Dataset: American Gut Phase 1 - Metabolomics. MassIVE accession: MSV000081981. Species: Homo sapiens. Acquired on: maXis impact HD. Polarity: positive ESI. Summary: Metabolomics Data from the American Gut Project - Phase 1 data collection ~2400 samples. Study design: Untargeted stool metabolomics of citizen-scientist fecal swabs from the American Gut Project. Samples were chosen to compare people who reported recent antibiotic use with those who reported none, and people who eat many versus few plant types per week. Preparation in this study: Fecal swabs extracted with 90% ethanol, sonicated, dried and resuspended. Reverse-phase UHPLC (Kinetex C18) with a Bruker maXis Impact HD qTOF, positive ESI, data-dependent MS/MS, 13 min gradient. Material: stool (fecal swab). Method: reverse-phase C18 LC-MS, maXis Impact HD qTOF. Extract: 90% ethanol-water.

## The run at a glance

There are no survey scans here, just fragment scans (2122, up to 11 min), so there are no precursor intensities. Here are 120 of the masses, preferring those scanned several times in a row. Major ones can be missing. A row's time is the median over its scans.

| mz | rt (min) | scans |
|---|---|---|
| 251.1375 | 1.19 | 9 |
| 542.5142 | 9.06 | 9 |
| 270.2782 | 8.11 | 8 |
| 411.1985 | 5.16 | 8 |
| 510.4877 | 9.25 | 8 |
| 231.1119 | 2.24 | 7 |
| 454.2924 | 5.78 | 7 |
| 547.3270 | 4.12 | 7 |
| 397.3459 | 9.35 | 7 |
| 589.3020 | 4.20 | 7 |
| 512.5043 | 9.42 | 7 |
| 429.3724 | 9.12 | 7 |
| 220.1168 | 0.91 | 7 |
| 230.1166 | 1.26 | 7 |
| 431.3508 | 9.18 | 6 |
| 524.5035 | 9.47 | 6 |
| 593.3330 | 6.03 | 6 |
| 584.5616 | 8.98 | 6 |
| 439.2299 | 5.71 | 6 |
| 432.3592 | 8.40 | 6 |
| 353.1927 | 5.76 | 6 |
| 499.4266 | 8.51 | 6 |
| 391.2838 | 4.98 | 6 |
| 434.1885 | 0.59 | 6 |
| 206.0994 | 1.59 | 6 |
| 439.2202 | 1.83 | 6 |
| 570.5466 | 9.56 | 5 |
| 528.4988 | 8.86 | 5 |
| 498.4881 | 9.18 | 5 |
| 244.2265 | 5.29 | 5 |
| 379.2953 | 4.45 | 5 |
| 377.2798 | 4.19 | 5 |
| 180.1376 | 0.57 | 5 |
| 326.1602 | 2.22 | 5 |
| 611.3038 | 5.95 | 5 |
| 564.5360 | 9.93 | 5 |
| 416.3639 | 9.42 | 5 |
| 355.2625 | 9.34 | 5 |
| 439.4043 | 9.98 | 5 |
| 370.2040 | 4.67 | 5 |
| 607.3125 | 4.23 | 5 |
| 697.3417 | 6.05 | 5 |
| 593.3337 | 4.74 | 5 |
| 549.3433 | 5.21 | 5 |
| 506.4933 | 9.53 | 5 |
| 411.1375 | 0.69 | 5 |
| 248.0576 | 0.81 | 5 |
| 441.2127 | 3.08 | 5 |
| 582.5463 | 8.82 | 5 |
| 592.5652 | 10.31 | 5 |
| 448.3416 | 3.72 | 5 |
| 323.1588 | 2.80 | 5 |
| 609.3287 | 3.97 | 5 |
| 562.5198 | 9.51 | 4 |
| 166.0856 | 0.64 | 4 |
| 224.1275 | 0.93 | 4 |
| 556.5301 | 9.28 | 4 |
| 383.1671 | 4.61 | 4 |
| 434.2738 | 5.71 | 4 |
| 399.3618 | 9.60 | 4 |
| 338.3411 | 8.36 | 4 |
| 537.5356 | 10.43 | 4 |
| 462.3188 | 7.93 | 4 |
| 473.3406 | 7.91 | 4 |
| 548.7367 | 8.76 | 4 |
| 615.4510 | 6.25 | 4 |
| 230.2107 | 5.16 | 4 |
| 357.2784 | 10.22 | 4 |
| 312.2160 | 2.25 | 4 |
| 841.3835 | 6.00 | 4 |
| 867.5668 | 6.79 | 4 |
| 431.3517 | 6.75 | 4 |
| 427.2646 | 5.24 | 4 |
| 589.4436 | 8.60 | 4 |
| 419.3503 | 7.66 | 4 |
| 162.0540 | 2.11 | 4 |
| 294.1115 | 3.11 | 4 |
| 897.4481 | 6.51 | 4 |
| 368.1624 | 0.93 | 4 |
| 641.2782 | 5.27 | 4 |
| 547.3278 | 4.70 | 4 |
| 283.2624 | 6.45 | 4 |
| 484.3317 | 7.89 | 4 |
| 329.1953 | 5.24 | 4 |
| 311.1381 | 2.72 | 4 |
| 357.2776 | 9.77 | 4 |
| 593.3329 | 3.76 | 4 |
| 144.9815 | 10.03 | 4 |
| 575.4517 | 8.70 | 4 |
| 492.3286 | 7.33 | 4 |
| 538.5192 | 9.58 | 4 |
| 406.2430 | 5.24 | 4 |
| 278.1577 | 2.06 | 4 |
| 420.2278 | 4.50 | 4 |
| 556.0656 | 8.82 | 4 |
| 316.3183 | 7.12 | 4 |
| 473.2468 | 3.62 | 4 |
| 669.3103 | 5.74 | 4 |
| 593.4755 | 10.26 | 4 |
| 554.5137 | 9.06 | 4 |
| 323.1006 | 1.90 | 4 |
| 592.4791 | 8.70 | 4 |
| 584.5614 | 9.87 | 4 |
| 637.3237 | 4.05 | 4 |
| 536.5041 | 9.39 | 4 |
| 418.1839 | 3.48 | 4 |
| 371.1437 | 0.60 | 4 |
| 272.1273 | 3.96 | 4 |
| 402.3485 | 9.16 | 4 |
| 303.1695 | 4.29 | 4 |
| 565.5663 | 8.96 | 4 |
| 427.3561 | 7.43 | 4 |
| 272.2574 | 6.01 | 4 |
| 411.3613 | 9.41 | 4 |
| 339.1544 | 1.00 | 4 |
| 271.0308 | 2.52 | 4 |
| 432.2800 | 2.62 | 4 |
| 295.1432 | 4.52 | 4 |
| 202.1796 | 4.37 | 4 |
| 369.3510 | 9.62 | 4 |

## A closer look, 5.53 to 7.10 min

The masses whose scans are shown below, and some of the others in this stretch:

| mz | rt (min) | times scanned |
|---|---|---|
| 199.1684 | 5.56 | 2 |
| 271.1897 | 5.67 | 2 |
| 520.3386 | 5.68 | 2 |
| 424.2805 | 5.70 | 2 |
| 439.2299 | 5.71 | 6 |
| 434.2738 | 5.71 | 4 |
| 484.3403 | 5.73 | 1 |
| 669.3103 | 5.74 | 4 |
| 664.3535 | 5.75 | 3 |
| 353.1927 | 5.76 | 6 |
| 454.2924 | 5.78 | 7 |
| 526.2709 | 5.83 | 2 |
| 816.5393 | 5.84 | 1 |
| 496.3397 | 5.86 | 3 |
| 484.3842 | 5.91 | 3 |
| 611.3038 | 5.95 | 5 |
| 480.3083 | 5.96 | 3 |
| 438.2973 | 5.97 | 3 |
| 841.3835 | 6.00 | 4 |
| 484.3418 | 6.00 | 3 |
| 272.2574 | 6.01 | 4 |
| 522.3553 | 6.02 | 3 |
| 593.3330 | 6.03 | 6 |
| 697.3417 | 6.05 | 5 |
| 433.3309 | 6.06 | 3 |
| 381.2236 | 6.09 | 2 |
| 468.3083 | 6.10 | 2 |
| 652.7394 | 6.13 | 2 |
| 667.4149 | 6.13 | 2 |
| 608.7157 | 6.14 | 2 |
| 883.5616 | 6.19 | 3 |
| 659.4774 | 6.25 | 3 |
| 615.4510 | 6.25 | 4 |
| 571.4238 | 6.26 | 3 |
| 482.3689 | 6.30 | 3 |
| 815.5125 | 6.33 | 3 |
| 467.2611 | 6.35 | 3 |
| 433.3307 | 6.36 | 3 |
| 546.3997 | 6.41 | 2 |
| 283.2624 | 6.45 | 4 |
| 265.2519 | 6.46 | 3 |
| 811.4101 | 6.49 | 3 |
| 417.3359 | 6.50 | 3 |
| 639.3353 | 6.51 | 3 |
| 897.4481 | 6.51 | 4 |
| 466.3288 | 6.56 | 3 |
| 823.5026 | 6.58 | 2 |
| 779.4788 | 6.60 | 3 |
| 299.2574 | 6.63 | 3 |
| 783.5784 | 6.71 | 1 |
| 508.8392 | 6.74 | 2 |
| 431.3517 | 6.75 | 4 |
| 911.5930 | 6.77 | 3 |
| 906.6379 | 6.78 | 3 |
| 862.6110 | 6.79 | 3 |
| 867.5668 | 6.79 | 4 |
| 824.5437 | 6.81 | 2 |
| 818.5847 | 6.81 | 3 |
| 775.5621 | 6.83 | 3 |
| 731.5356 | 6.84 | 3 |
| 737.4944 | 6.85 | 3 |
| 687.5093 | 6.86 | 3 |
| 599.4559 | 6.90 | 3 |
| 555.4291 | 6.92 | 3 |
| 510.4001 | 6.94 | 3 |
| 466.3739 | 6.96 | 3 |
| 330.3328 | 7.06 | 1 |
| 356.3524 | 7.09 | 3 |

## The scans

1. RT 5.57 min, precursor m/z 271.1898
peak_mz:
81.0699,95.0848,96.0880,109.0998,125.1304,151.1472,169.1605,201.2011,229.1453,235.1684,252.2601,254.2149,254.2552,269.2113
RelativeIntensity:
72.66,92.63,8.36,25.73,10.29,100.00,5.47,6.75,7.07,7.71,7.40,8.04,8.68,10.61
C15H27O4+; most likely C15H26O4 as [M+H]+. No structure assigned. Estimated probability 0.91.
Possible structures for C15H26O4 [M+H]+ (probability):
[(Z)-2-acetyloxyundec-5-enyl] acetate, CCCCCC=CCCC(COC(C)=O)OC(C)=O: 8%
CC(=O)OCCC1C(C)(C)CCCC1(C)OC(C)=O: 4%
CCCCCC=CCC(CCOC(C)=O)OC(C)=O (in silico): 3%
something else: 85%

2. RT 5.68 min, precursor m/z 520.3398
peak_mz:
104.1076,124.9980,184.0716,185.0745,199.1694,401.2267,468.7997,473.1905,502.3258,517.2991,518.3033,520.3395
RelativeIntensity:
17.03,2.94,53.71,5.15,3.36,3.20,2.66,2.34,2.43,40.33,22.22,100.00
Fragments are those of a lysophosphatidylcholine. Mass fits LPC 18:2, C26H50NO7P, as [M+H]+. The chain is known only by its carbons and double bonds.

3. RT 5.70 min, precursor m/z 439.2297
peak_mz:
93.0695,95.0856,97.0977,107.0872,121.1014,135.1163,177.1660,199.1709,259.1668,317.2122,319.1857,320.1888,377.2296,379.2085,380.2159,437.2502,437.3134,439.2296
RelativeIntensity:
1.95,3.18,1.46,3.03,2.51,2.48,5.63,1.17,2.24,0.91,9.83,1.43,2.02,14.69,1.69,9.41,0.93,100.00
C21H36NaO8+; most likely C21H36O8 as [M+Na]+. No structure assigned. Estimated probability 0.97. Likely class: Carboxylic acids and derivatives.

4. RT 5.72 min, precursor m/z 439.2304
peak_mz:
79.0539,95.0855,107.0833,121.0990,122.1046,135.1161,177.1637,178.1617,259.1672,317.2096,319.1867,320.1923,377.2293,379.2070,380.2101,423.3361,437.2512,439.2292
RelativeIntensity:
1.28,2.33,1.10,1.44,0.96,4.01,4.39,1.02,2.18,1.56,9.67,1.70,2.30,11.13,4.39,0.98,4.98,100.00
C21H36NaO8+; most likely C21H36O8 as [M+Na]+. No structure assigned. Estimated probability 0.97. Likely class: Carboxylic acids and derivatives.

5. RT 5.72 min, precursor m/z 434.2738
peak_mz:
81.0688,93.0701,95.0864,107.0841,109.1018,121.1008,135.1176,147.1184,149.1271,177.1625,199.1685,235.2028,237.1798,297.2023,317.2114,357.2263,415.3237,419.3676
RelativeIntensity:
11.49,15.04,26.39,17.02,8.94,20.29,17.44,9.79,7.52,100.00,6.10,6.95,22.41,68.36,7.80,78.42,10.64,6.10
Comes out with scan 3, and the two masses fit one molecule, C21H36O8, as [M+Na]+ there and [M+NH4]+ here. That would make the ion C21H40NO8+.
Possible structures for C21H36O8 [M+NH4]+ (probability):
[7-acetyloxy-4,4-bis(3-acetyloxypropyl)heptyl] acetate, CC(=O)OCCCC(CCCOC(C)=O)(CCCOC(C)=O)CCCOC(C)=O: 7%
[(2S,3S,4R)-2,3,4-triacetyloxytridecyl] acetate, CCCCCCCCCC(OC(C)=O)C(OC(C)=O)C(COC(C)=O)OC(C)=O: 5%
something else: 88%

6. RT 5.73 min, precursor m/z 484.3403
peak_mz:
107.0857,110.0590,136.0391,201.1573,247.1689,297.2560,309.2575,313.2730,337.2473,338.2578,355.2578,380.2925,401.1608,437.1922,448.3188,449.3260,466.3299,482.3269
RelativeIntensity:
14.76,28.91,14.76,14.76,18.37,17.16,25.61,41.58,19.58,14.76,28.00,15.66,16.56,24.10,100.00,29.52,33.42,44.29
Ion formula probably C30H46NO4+. Estimated probability 0.83.
Possible structures for C30H45NO4 [M+H]+ (probability):
CC(CCC(=O)Nc1ccccc1)C1CCC2C3C(O)CC4CC(O)CCC4(C)C3CC(O)C12C: 19%
something else: 81%

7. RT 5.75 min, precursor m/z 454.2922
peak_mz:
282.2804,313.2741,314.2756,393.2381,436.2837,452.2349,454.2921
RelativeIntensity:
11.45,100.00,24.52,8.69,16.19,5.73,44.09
Fragments are those of a lysophosphatidylethanolamine. Mass fits LPE 16:0, C21H44NO7P, as [M+H]+. Branching and the place of the chain on the backbone are not determined.

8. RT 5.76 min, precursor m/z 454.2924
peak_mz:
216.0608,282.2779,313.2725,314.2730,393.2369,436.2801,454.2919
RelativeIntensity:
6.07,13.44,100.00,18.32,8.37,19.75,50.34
[M+H]+ of LPE 16:0, C21H44NO7P (rule-based lipid annotation).

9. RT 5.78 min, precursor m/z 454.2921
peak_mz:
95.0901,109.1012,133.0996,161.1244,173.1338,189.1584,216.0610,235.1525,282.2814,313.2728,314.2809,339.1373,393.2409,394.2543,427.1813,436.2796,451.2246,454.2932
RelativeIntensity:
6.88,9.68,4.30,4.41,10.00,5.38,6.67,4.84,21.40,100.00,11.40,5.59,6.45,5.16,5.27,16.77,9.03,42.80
Fragments are those of a lysophosphatidylethanolamine. Mass fits LPE 16:0, C21H44NO7P, as [M+H]+. Branching and the place of the chain on the backbone are not determined.

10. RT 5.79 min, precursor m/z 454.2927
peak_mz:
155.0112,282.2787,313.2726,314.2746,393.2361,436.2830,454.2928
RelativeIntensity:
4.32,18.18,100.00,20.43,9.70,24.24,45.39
Fragment formulas: 436.2830 C21H43NO6P+, 393.2361 C19H38O6P+, 313.2726 C19H37O3+, 282.2787 C18H36NO+. lysophosphatidylethanolamine; LPE 16:0; C21H44NO7P; [M+H]+.

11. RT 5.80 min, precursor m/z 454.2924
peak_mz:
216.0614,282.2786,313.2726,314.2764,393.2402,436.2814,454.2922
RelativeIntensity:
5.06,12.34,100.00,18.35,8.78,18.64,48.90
[M+H]+ of LPE 16:0, C21H44NO7P (rule-based lipid annotation). Branching and the place of the chain on the backbone are not determined.

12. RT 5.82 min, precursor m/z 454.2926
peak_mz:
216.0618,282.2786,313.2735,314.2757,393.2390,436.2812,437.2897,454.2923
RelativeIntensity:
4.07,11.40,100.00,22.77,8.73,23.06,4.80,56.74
lysophosphatidylethanolamine; LPE 16:0; C21H44NO7P; [M+H]+.

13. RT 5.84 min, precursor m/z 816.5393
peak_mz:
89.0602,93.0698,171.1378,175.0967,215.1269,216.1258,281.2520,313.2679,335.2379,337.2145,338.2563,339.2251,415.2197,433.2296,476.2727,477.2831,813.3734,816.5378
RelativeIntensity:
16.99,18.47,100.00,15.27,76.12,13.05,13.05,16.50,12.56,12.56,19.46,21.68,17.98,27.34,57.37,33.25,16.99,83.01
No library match. No confident formula. By mass alone: 93.0698 C7H9+, 89.0602 C4H9O2+. Often a marker: 89.0602 (polyethylene glycol unit); isomers are possible.

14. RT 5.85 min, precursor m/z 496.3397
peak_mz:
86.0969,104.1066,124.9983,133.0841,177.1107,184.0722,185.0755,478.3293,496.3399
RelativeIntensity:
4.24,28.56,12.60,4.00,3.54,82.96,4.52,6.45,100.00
Level 3: LPC 16:0 | C24H50NO7P | [M+H]+.

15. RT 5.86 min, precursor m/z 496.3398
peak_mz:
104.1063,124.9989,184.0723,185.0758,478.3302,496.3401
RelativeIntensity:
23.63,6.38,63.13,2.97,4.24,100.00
[M+H]+ of LPC 16:0, C24H50NO7P (rule-based lipid annotation).

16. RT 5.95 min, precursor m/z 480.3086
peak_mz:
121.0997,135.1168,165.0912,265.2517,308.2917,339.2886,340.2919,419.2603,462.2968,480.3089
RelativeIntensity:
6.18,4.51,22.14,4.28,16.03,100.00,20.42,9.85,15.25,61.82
Lipid: LPE 18:1 (C23H46NO7P, [M+H]+).

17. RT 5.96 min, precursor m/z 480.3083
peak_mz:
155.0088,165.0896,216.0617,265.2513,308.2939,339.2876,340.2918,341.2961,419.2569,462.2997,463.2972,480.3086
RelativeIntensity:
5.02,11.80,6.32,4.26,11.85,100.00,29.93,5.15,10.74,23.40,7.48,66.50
Assigned product ions: 462.2997 C23H45NO6P+, 339.2876 C21H39O3+. lysophosphatidylethanolamine; LPE 18:1; C23H46NO7P; [M+H]+.

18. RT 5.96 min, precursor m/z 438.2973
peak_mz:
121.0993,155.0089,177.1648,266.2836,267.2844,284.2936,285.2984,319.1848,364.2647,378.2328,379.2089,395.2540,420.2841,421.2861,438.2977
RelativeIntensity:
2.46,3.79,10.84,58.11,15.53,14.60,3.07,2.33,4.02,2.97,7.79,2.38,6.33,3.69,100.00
[M+H]+ of C21H44NO6P. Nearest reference: LPE O-16:1; the fit is partial. Double-bond position and branching are not determined. Belongs to ether lysophosphatidylethanolamine.

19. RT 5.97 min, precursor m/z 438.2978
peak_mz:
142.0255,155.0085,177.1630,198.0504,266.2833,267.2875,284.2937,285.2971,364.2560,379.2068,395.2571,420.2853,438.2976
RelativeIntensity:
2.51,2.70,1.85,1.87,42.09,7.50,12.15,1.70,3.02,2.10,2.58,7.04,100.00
Assigned product ions: 284.2937 C18H38NO+, 266.2833 C18H36N+. Level 3: C21H44NO6P | [M+H]+ | LPE O-16:1 or isomer. Class: ether lysophosphatidylethanolamine.

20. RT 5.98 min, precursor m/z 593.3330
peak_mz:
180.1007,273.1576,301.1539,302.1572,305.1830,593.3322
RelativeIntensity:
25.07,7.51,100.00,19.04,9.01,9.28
Fragments: 301.1539 C17H21N2O3+, 273.1576 C16H21N2O2+, 180.1007 C10H14NO2+. C33H45N4O6+; most likely C33H44N4O6 as [M+H]+. No structure assigned. Estimated probability 0.98. Likely class: Tetrapyrroles and derivatives.
Possible structures for C33H44N4O6 [M+H]+ (probability):
Urobilinogen, CCC1=C(C)C(Cc2[nH]c(Cc3[nH]c(CC4NC(=O)C(C)=C4CC)c(C)c3CCC(=O)O)c(CCC(=O)O)c2C)NC1=O: 45%
something else: 55%

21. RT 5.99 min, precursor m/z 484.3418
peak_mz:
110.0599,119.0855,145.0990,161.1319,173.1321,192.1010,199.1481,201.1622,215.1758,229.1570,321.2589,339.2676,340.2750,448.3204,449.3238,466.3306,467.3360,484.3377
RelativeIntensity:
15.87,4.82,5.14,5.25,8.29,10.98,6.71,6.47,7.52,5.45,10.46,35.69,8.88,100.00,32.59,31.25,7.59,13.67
Peaks explained: 466.3306 C30H44NO3+, 448.3204 C30H42NO2+, 339.2676 C24H35O+, 110.0599 C6H8NO+. C30H46NO4+; most likely C30H45NO4 as [M+H]+. No structure assigned. Estimated probability 0.97. Likely class: Steroids and steroid derivatives.
Possible structures for C30H45NO4 [M+H]+ (probability):
CC(CCC(=O)Nc1ccccc1O)C1CCC2C3CCC4CC(O)CCC4(C)C3CC(O)C12C (in silico): 10%
something else: 90%

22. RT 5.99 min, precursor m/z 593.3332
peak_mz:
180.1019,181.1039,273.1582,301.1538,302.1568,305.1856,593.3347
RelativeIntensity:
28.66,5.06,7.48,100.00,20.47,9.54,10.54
Assigned product ions: 305.1856 C17H25N2O3+, 301.1538 C17H21N2O3+, 273.1582 C16H21N2O2+, 180.1019 C10H14NO2+. C33H45N4O6+; most likely C33H44N4O6 as [M+H]+. No structure assigned. Estimated probability 0.98. Likely class: Tetrapyrroles and derivatives.
Possible structures for C33H44N4O6 [M+H]+ (probability):
Urobilinogen, CCC1=C(C)C(Cc2[nH]c(Cc3[nH]c(CC4NC(=O)C(C)=C4CC)c(C)c3CCC(=O)O)c(CCC(=O)O)c2C)NC1=O: 45%
something else: 55%

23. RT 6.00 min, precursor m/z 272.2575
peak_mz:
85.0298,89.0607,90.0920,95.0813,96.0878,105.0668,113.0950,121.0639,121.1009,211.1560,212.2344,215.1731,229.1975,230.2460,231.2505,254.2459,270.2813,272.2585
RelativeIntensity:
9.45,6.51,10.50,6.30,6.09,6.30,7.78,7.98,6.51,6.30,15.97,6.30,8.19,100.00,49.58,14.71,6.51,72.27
The ion is C16H34NO2+. Estimated probability 0.95.

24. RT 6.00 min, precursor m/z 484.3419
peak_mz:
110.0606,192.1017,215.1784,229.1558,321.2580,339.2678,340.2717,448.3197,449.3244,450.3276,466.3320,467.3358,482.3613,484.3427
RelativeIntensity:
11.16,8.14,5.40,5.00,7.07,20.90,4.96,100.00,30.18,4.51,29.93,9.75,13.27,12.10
Fragments: 466.3320 C30H44NO3+, 448.3197 C30H42NO2+, 339.2678 C24H35O+. C30H46NO4+; most likely C30H45NO4 as [M+H]+. No structure assigned. Estimated probability 0.97. Likely class: Steroids and steroid derivatives.
Possible structures for C30H45NO4 [M+H]+ (probability):
CC(CCC(=O)Nc1ccccc1O)C1CCC2C3CCC4CC(O)CCC4(C)C3CC(O)C12C (in silico): 10%
something else: 90%

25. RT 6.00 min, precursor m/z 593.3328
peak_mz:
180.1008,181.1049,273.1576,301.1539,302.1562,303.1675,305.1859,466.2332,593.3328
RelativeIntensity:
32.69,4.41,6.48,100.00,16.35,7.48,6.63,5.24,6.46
Assigned product ions: 305.1859 C17H25N2O3+, 301.1539 C17H21N2O3+, 180.1008 C10H14NO2+. C33H45N4O6+; most likely C33H44N4O6 as [M+H]+. No structure assigned. Estimated probability 0.97. Likely class: Tetrapyrroles and derivatives.
Possible structures for C33H44N4O6 [M+H]+ (probability):
Urobilinogen, CCC1=C(C)C(Cc2[nH]c(Cc3[nH]c(CC4NC(=O)C(C)=C4CC)c(C)c3CCC(=O)O)c(CCC(=O)O)c2C)NC1=O: 45%
something else: 55%

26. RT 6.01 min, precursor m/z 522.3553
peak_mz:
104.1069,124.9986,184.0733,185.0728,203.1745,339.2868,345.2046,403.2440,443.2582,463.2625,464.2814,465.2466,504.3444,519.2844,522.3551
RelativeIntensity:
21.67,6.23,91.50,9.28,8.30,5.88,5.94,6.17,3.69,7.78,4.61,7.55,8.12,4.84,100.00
Assigned product ions: 504.3444 C26H51NO6P+, 184.0733 C5H15NO4P+, 104.1069 C5H14NO+. Fragments are those of a lysophosphatidylcholine. Mass fits LPC 18:1, C26H52NO7P, as [M+H]+.

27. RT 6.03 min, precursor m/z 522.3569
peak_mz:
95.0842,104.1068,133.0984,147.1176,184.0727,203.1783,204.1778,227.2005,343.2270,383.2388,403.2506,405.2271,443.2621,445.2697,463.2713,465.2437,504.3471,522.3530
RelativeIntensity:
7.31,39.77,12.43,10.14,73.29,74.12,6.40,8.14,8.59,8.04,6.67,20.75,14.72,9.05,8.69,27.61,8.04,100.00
Peaks explained: 203.1783 C15H23+, 184.0727 C5H15NO4P+, 104.1068 C5H14NO+. Fragments are those of a lysophosphatidylcholine. Mass fits LPC 18:1, C26H52NO7P, as [M+H]+.

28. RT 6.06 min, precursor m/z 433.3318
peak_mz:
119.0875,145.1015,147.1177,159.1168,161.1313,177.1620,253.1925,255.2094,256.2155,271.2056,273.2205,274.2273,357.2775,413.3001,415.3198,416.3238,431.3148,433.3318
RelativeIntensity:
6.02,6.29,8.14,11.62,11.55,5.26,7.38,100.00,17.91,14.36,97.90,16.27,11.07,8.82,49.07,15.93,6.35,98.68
The ion is C27H45O4+. Estimated probability 1.00.

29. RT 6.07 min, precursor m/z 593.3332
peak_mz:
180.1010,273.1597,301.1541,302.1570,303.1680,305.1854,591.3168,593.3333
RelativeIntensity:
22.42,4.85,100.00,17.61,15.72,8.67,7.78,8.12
Assigned product ions: 301.1541 C17H21N2O3+, 180.1010 C10H14NO2+. C33H45N4O6+; most likely C33H44N4O6 as [M+H]+. No structure assigned. Estimated probability 0.97. Likely class: Tetrapyrroles and derivatives.
Possible structures for C33H44N4O6 [M+H]+ (probability):
Urobilinogen, CCC1=C(C)C(Cc2[nH]c(Cc3[nH]c(CC4NC(=O)C(C)=C4CC)c(C)c3CCC(=O)O)c(CCC(=O)O)c2C)NC1=O: 45%
something else: 55%

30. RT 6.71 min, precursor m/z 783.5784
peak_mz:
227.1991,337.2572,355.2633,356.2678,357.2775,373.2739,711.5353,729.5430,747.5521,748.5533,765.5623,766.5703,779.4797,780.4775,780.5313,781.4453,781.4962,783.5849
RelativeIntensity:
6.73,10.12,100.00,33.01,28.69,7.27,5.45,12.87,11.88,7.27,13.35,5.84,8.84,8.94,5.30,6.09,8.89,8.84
Assigned ions: 357.2775 C24H37O2+, 355.2633 C24H35O2+. [M+H]+ of C48H78O8; a weak lead is CC(CCC(=O)O)C1CCC2C3C(O)CC4CC(OC(=O)CCC(C)C5CCC6C7C(O)CC8CC(O)CCC8(C)C7CC(O)C56C)CCC4(C)C3CCC12C or something close to it. Estimated probability 0.51.
Possible structures for C48H78O8 [M+H]+ (probability):
CC(CCC(=O)O)C1CCC2C3C(O)CC4CC(OC(=O)CCC(C)C5CCC6C7C(O)CC8CC(O)CCC8(C)C7CC(O)C56C)CCC4(C)C3CCC12C: 42%
CC(CCC(=O)OC1CCC2(C)C(C1)CC(O)C1C2CC(O)C2(C)C(C(C)CCC(=O)O)CCC12)C1CCC2C3CCC4CC(O)CCC4(C)C3CC(O)C12C: 12%
CC(CCC(=O)OC1CCC2(C)C(C1)CC(O)C1C2CC(O)C2(C)C(C(C)CCC(=O)O)CCC12)C1CCC2C3C(O)CC4CC(O)CCC4(C)C3CCC12C: 7%
something else: 39%

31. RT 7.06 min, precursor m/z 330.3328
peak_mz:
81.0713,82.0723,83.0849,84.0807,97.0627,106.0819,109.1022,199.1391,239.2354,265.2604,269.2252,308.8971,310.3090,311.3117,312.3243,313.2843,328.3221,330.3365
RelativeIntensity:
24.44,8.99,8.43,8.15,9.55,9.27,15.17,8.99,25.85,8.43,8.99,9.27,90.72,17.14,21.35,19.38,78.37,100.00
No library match. No confident formula. By mass alone: 109.1022 C8H13+, 84.0807 C5H10N+, 83.0849 C6H11+.

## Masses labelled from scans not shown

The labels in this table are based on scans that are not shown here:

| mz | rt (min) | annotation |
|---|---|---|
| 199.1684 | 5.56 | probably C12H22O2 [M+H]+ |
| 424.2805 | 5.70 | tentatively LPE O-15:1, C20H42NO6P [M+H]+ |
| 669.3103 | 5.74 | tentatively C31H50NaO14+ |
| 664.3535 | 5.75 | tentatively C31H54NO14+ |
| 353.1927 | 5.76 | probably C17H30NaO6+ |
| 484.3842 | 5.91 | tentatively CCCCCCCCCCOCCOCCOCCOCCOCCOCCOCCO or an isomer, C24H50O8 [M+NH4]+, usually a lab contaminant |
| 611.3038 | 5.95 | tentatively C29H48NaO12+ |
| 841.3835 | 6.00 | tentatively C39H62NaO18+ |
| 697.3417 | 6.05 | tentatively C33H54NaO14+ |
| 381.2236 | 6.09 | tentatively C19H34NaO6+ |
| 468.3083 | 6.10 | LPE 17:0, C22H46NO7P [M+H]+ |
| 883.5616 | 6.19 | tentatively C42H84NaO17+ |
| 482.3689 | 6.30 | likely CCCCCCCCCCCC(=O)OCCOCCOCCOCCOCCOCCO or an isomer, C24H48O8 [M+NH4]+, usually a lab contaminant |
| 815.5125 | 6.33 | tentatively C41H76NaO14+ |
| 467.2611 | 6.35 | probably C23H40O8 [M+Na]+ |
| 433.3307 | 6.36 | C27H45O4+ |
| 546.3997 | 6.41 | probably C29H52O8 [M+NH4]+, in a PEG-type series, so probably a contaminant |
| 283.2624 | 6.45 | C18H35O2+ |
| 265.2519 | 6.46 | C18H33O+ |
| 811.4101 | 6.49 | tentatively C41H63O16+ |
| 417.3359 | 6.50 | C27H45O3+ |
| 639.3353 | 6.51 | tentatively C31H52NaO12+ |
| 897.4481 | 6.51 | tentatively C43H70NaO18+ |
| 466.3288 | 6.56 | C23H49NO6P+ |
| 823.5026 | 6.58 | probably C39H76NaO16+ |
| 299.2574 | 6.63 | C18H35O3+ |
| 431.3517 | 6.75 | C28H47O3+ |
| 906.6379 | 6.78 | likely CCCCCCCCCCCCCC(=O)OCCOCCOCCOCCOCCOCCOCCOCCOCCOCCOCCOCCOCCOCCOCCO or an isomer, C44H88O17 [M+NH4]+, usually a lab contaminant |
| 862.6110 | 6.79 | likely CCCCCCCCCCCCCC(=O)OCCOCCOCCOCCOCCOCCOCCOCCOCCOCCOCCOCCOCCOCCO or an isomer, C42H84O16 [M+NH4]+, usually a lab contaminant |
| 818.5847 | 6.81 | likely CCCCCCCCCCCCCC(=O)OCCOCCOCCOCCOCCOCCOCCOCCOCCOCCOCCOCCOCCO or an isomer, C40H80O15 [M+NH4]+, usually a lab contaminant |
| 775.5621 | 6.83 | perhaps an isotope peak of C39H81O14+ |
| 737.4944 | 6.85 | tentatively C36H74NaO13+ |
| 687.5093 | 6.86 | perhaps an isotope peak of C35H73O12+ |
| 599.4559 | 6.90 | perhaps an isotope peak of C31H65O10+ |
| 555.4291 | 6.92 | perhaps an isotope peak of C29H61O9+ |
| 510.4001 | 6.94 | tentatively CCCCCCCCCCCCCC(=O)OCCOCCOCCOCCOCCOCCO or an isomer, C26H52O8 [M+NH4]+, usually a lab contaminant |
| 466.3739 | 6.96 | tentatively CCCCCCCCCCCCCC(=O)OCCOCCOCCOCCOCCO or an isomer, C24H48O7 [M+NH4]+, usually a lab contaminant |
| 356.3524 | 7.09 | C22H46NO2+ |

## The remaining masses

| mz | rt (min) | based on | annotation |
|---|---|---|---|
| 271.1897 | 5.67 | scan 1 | probably C15H26O4 [M+H]+ |
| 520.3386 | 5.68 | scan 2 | LPC 18:2, C26H50NO7P [M+H]+ |
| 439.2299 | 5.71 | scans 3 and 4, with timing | probably [M+Na]+ of the molecule that gives 434.2738 (C21H36O8) |
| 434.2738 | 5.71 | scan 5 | probably C21H36O8 [M+NH4]+ |
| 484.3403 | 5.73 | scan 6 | tentatively C30H46NO4+ |
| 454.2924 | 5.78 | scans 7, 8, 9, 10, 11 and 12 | LPE 16:0, C21H44NO7P [M+H]+ |
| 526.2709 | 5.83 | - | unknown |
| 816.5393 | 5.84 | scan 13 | unknown |
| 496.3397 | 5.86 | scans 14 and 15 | LPC 16:0, C24H50NO7P [M+H]+ |
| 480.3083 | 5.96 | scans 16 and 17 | LPE 18:1, C23H46NO7P [M+H]+ |
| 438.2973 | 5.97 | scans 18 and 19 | tentatively LPE O-16:1 or an isomer, C21H44NO6P [M+H]+ |
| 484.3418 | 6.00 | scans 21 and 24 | probably C30H45NO4 [M+H]+ |
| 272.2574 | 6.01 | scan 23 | C16H34NO2+ |
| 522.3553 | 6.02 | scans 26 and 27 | LPC 18:1, C26H52NO7P [M+H]+ |
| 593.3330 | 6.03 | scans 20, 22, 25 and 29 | probably C33H44N4O6 [M+H]+ |
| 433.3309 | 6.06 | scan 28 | C27H45O4+ |
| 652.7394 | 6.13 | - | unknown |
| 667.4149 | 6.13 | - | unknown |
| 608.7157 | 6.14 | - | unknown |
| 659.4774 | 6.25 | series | likely an ethoxylated polymer, in a series 44.026 Da apart in neutral mass |
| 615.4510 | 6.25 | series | likely an ethoxylated polymer, in a series 44.026 Da apart in neutral mass |
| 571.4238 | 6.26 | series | likely an ethoxylated polymer, in a series 44.026 Da apart in neutral mass |
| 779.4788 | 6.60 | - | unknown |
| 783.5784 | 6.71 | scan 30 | tentatively CC(CCC(=O)O)C1CCC2C3C(O)CC4CC(OC(=O)CCC(C)C5CCC6C7C(O)CC8CC(O)CCC8(C)C7CC(O)C56C)CCC4(C)C3CCC12C or an isomer, C48H78O8 [M+H]+ |
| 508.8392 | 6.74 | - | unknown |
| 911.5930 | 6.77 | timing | probably [M+Na]+ of the molecule that gives 906.6379 (C44H88O17), usually a lab contaminant |
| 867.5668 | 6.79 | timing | probably [M+Na]+ of the molecule that gives 862.6110 (C42H84O16), usually a lab contaminant |
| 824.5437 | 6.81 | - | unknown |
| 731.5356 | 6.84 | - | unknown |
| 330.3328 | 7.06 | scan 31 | unknown |

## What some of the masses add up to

- At 5.71 min, 2 masses probably come from one molecule, C21H36O8: 434.2738 [M+NH4]+ and 439.2299 [M+Na]+.
- At 6.78 min, 2 masses probably come from one molecule, likely CCCCCCCCCCCCCC(=O)OCCOCCOCCOCCOCCOCCOCCOCCOCCOCCOCCOCCOCCOCCOCCO or an isomer (C44H88O17), usually a lab contaminant: 906.6379 [M+NH4]+ and 911.5930 [M+Na]+.
- At 6.79 min, 2 masses probably come from one molecule, likely CCCCCCCCCCCCCC(=O)OCCOCCOCCOCCOCCOCCOCCOCCOCCOCCOCCOCCOCCOCCO or an isomer (C42H84O16), usually a lab contaminant: 862.6110 [M+NH4]+ and 867.5668 [M+Na]+.